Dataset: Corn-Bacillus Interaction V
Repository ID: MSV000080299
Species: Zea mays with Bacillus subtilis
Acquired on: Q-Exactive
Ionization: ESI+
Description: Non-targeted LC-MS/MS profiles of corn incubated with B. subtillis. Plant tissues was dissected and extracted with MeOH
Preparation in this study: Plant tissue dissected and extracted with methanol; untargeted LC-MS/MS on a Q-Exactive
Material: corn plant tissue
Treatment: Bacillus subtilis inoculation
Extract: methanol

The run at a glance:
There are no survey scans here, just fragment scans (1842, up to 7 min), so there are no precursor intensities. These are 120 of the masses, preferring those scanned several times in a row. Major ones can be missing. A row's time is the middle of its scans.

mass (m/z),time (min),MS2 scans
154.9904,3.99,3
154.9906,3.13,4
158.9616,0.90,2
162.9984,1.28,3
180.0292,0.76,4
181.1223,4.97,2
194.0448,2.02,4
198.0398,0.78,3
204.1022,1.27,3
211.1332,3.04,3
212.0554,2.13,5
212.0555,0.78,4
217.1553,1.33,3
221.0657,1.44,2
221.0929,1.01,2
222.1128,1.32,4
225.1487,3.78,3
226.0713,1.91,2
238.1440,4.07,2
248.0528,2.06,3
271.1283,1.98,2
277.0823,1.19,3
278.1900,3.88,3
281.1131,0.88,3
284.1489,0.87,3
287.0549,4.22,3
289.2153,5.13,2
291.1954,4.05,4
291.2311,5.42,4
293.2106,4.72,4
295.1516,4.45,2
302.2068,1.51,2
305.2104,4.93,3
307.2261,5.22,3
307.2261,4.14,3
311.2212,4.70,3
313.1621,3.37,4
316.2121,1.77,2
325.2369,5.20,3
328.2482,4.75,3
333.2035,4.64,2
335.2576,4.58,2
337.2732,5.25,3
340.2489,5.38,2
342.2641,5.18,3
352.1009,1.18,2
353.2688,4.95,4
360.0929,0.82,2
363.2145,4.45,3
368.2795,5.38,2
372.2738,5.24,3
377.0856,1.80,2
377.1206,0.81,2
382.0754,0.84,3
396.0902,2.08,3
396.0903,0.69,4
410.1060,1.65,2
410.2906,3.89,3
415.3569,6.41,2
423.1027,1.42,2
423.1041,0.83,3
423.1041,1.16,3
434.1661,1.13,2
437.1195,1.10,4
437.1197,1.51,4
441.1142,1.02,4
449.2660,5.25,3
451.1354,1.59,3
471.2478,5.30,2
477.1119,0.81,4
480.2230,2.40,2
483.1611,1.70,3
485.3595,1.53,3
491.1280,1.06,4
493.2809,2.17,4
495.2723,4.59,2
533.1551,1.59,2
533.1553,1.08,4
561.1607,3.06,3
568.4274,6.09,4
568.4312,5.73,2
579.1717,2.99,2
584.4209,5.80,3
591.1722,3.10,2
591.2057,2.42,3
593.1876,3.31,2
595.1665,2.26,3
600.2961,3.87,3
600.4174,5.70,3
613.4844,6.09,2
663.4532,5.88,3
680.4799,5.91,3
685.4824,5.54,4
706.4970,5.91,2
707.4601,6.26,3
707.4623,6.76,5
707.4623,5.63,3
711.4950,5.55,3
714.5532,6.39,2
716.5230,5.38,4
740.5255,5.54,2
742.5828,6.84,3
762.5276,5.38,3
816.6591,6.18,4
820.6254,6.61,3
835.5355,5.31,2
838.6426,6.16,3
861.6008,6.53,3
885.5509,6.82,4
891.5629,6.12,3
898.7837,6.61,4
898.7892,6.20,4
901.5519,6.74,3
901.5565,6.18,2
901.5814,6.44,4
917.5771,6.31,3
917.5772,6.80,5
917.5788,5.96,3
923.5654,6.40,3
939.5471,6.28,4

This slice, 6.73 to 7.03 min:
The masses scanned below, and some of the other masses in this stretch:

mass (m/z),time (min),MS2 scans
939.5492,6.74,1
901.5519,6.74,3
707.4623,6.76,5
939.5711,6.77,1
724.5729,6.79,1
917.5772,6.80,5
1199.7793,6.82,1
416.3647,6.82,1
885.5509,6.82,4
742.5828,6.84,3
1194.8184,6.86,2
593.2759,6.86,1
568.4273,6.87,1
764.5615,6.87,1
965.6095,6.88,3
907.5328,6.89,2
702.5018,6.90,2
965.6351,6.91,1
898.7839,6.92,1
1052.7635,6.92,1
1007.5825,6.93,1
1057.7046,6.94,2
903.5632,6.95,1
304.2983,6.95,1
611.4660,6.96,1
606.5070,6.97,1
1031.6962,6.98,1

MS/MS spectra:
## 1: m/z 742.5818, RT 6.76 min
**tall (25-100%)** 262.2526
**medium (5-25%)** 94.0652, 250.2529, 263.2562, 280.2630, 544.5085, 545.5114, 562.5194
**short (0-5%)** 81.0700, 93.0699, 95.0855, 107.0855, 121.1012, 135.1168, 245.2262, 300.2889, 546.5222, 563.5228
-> Lipid HexCer 36:2;O3 (C42H79NO9, [M+H]+); chains and positions are not fixed.
Peak assignments:
- 81.0700 C6H9+
- 94.0652 C6H8N+
- 95.0855 C7H11+
- 121.1012 C9H13+
- 245.2262 C18H29+
- 250.2529 C17H32N+
- 262.2526 C18H32N+
- 280.2630 C18H34NO+
- 300.2889 C18H38NO2+
- 544.5085 C36H66NO2+
- 562.5194 C36H68NO3+

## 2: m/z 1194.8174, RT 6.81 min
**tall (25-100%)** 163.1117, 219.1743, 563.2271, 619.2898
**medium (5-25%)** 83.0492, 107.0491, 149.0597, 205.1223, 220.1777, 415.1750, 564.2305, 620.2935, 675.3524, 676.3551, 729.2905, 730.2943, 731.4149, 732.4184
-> [M+NH4]+ of C73H108O12, probably Antioxidant 1010, CC(C)(C)c1cc(CCC(=O)OCC(COC(=O)CCc2cc(C(C)(C)C)c(O)c(C(C)(C)C)c2)(COC(=O)CCc2cc(C(C)(C)C)c(O)c(C(C)(C)C)c2)COC(=O)CCc2cc(C(C)(C)C)c(O)c(C(C)(C)C)c2)cc(C(C)(C)C)c1O.
Ranked candidates for C73H108O12 [M+NH4]+:
- 0.84 Antioxidant 1010, CC(C)(C)c1cc(CCC(=O)OCC(COC(=O)CCc2cc(C(C)(C)C)c(O)c(C(C)(C)C)c2)(COC(=O)CCc2cc(C(C)(C)C)c(O)c(C(C)(C)C)c2)COC(=O)CCc2cc(C(C)(C)C)c(O)c(C(C)(C)C)c2)cc(C(C)(C)C)c1O
- 0.16 something else
Peak assignments:
- 83.0492 C5H7O+
- 107.0491 C7H7O+ hydroxybenzyl
- 149.0597 C9H9O2+
- 163.1117 C11H15O+
- 205.1223 C13H17O2+
- 219.1743 C15H23O+ (*Cc1cc(C(C)(C)C)c(O)c(C(C)(C)C)c1)
- 415.1750 C23H27O7+
- 675.3524 C40H51O9+
- 729.2905 C41H45O12+
- 731.4149 C44H59O9+

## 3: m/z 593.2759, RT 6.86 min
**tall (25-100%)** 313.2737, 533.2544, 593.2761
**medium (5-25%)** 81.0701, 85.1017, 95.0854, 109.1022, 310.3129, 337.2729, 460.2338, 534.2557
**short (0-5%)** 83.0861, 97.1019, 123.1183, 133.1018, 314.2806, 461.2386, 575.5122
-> Ion formula probably C35H37N4O5+. A better scan would help confirm this.
Peak assignments:
- 81.0701 C6H9+
- 83.0861 C6H11+
- 85.1017 C6H13+
- 95.0854 C7H11+
- 97.1019 C7H13+
- 109.1022 C8H13+
- 133.1018 C10H13+
- 460.2338 C28H32N2O4+•
- 533.2544 C33H33N4O3+ loss of C2H4O2
- 593.2761 C35H37N4O5+ precursor

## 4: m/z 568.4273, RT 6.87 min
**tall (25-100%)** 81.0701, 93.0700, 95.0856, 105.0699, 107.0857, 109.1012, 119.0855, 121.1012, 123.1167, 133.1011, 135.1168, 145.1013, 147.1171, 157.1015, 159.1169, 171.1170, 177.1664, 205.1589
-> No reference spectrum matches. No confident formula. Small ions: 171.1170 C13H15+, 159.1169 C12H15+, 157.1015 C12H13+, 147.1171 C11H15+, 145.1013 C11H13+, 135.1168 C10H15+, 133.1011 C10H13+, 123.1167 C9H15+, 121.1012 C9H13+, 119.0855 C9H11+, 109.1012 C8H13+, 107.0857 C8H11+, 105.0699 C8H9+, 95.0856 C7H11+, 93.0700 C7H9+, 81.0701 C6H9+.

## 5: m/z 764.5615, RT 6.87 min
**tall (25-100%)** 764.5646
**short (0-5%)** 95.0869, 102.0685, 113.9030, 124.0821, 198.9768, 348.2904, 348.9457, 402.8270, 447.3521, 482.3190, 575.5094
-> Elutes with scan 1, and the two masses fit one molecule, C42H79NO9, as [M+H]+ there and [M+Na]+ here. A weak lead: HexCer 36:2;O3, C42H79NO9, [M+Na]+. A better scan would help confirm this.
Peak assignments:
- 348.2904 C22H38NO2+
- 764.5646 C42H79NNaO9+ precursor

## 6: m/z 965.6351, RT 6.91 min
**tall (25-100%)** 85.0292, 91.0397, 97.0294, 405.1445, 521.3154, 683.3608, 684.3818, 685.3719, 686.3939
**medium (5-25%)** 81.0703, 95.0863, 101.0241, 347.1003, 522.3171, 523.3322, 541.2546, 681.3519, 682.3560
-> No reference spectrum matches. No confident formula. Small ions: 101.0241 C4H5O3+, 97.0294 C5H5O2+, 95.0863 C7H11+, 91.0397 C3H7O3+, 85.0292 C4H5O2+, 81.0703 C6H9+.

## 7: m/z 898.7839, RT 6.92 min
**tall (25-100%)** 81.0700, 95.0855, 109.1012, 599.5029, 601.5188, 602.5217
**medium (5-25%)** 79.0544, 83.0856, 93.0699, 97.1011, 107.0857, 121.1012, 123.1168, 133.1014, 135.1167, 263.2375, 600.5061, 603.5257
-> Level 3: TG 54:5 | C57H100O6 | [M+NH4]+.
Peak assignments:
- 79.0544 C6H7+
- 81.0700 C6H9+
- 83.0856 C6H11+
- 93.0699 C7H9+
- 95.0855 C7H11+
- 97.1011 C7H13+
- 107.0857 C8H11+
- 109.1012 C8H13+
- 121.1012 C9H13+
- 123.1168 C9H15+
- 133.1014 C10H13+
- 135.1167 C10H15+
- 263.2375 C18H31O+
- 599.5029 C39H67O4+
- 601.5188 C39H69O4+

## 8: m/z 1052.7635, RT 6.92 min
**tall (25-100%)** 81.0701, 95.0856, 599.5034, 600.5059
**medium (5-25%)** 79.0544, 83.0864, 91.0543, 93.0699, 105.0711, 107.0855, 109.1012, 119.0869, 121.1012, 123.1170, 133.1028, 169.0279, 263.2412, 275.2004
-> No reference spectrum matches. No confident formula. Small ions: 123.1170 C9H15+, 121.1012 C9H13+, 109.1012 C8H13+, 107.0855 C8H11+, 95.0856 C7H11+, 93.0699 C7H9+, 91.0543 C7H7+, 83.0864 C6H11+, 81.0701 C6H9+, 79.0544 C6H7+.

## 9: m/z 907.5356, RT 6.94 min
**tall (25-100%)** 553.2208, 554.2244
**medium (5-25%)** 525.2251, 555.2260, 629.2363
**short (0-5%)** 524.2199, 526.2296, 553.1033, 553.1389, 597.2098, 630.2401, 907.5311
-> Ion formula probably C55H72N4NaO6+.
Ranked candidates for C55H72N4O6 [M+Na]+:
- 0.13 Pheophytin-b, C=Cc1c(C)c2cc3nc(c4c5[nH]c(cc6nc(cc1[nH]2)C(C=O)=C6CC)c(C)c5C(=O)C4C(=O)OC)C(CCC(=O)OCC=C(C)CCCC(C)CCCC(C)CCCC(C)C)C3C
- 0.87 something else

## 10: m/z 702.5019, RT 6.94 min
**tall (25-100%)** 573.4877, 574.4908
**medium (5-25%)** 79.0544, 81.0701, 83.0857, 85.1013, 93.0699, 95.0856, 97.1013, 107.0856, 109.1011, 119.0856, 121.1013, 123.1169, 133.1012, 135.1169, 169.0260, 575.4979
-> Ion formula probably C38H73NO8P+.
Ranked candidates for C38H69O8P [M+NH4]+:
- 0.13 CCC=CCC=CCC=CCCCCCCCC(=O)OC(COC(=O)CCCCCCCCCCCCCCC)COP(=O)(O)OC
- 0.87 something else
Peak assignments:
- 79.0544 C6H7+
- 81.0701 C6H9+
- 83.0857 C6H11+
- 85.1013 C6H13+
- 93.0699 C7H9+
- 95.0856 C7H11+
- 97.1013 C7H13+
- 107.0856 C8H11+
- 109.1011 C8H13+
- 119.0856 C9H11+
- 121.1013 C9H13+
- 123.1169 C9H15+
- 133.1012 C10H13+
- 135.1169 C10H15+
- 169.0260 C4H10O5P+
- 573.4877 C37H65O4+

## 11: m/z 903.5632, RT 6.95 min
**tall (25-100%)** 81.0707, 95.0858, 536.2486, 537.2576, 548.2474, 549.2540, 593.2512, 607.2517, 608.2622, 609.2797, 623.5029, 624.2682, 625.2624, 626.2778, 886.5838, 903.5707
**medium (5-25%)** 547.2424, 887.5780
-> Ion formula probably C55H75N4O7+. Class: Tetrapyrroles and derivatives.
Ranked candidates for C55H74N4O7 [M+H]+:
- 0.06 C=Cc1c(C)c2cc3nc(c4c5nc(cc6[nH]c(cc1[nH]2)c(C)c6CC)C(C)=C5C(=O)OC4(O)C(=O)OC)C(CCC(=O)OCC=C(C)CCCC(C)CCCC(C)CCCC(C)C)C3C
- 0.05 C=Cc1c(C)c2cc3nc(c4c5[nH]c(cc6nc(cc1[nH]2)C1(C)OC61CC)c(C)c5C(=O)C4C(=O)OC)C(CCC(=O)OCC=C(C)CCCC(C)CCC(O)C(C)CCCC(C)C)C3C (in silico)
- 0.89 something else
Peak assignments:
- 81.0707 C6H9+
- 95.0858 C7H11+
- 536.2486 C30H36N2O7+•
- 537.2576 C30H37N2O7+
- 547.2424 C31H35N2O7+
- 549.2540 C35H35NO5+•
- 593.2512 C37H37O7+
- 607.2517 C35H35N4O6+
- 608.2622 C37H38NO7+
- 609.2797 C36H39N3O6+•
- 624.2682 C36H38N3O7+
- 625.2624 C35H37N4O7+
- 903.5707 C55H75N4O7+ precursor

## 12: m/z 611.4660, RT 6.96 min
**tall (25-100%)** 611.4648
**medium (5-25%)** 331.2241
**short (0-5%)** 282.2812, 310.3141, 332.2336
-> Ion formula probably C37H64NaO5+.
Peak assignments:
- 331.2241 C19H32NaO3+
- 611.4648 C37H64NaO5+ precursor

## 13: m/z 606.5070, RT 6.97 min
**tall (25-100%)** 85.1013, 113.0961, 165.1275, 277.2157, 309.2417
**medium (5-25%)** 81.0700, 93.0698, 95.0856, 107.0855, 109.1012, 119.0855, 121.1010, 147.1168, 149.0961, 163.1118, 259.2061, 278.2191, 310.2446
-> C37H68NO5+; most likely C37H64O5 as [M+NH4]+. No structure assigned. Class: Glycerolipids.
Peak assignments:
- 81.0700 C6H9+
- 85.1013 C6H13+
- 93.0698 C7H9+
- 95.0856 C7H11+
- 107.0855 C8H11+
- 109.1012 C8H13+
- 113.0961 C7H13O+
- 119.0855 C9H11+
- 121.1010 C9H13+
- 147.1168 C11H15+
- 149.0961 C10H13O+
- 163.1118 C11H15O+
- 165.1275 C11H17O+
- 259.2061 C18H27O+
- 277.2157 C18H29O2+
- 309.2417 C19H33O3+

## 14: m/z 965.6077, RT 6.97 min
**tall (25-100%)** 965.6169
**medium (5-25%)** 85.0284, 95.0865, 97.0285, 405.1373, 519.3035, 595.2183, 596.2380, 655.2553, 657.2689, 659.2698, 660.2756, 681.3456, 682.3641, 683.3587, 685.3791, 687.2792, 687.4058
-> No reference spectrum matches. No confident formula. Small ions: 95.0865 C7H11+, 85.0284 C4H5O2+.

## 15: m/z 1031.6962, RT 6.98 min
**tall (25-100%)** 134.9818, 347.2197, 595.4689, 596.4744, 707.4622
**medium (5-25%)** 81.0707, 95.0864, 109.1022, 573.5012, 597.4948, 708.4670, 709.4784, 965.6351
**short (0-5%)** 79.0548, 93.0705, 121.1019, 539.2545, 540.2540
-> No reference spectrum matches. No confident formula. Small ions: 109.1022 C8H13+, 95.0864 C7H11+, 81.0707 C6H9+.

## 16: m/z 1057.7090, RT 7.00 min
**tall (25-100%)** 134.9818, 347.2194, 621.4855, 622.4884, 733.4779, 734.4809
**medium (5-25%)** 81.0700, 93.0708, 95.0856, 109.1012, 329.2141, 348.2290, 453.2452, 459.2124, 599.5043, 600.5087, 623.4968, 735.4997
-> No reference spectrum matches. No confident formula. Small ions: 109.1012 C8H13+, 95.0856 C7H11+, 93.0708 C7H9+, 81.0700 C6H9+.

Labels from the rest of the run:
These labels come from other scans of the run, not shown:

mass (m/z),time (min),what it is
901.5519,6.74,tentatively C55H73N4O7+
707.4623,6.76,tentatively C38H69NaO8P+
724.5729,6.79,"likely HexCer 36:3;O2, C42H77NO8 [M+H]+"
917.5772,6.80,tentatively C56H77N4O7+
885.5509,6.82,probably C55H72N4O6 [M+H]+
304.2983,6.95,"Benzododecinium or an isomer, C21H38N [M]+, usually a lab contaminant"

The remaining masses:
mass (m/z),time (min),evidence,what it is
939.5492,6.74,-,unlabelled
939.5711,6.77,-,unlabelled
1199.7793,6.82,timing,"probably [M+Na]+ of the molecule that gives 1194.8184 (likely Antioxidant 1010), usually a lab contaminant"
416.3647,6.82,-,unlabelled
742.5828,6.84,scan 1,"HexCer 36:2;O3, C42H79NO9 [M+H]+"
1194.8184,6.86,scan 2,"likely Antioxidant 1010, C73H108O12 [M+NH4]+, usually a lab contaminant"
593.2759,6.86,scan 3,tentatively C35H37N4O5+
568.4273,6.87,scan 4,unlabelled
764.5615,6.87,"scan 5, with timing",probably [M+Na]+ of the molecule that gives 742.5828 (HexCer 36:2;O3)
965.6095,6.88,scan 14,unlabelled
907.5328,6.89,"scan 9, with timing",probably [M+Na]+ of the molecule that gives 885.5509 (C55H72N4O6)
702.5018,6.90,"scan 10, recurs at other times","tentatively C38H73NO8P+ (perhaps background, or a peak's tail)"
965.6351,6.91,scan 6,unlabelled
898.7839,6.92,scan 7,"TG 54:5, C57H100O6 [M+NH4]+"
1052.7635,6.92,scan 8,unlabelled
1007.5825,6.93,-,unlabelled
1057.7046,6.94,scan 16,unlabelled
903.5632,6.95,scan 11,tentatively C55H75N4O7+
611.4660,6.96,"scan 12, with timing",probably [M+Na]+ of the molecule that gives 606.5070 (C37H64O5)
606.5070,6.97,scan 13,probably C37H64O5 [M+NH4]+
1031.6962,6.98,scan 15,unlabelled

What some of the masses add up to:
- At 6.82 min, 2 masses probably come from one molecule, C55H72N4O6: 885.5509 [M+H]+ and 907.5328 [M+Na]+.
- At 6.84 min, 2 masses probably come from one molecule, HexCer 36:2;O3 (C42H79NO9): 742.5828 [M+H]+ and 764.5615 [M+Na]+.
- At 6.86 min, 2 masses probably come from one molecule, likely Antioxidant 1010 (C73H108O12), usually a lab contaminant: 1194.8184 [M+NH4]+ and 1199.7793 [M+Na]+.
- At 6.97 min, 2 masses probably come from one molecule, C37H64O5: 606.5070 [M+NH4]+ and 611.4660 [M+Na]+.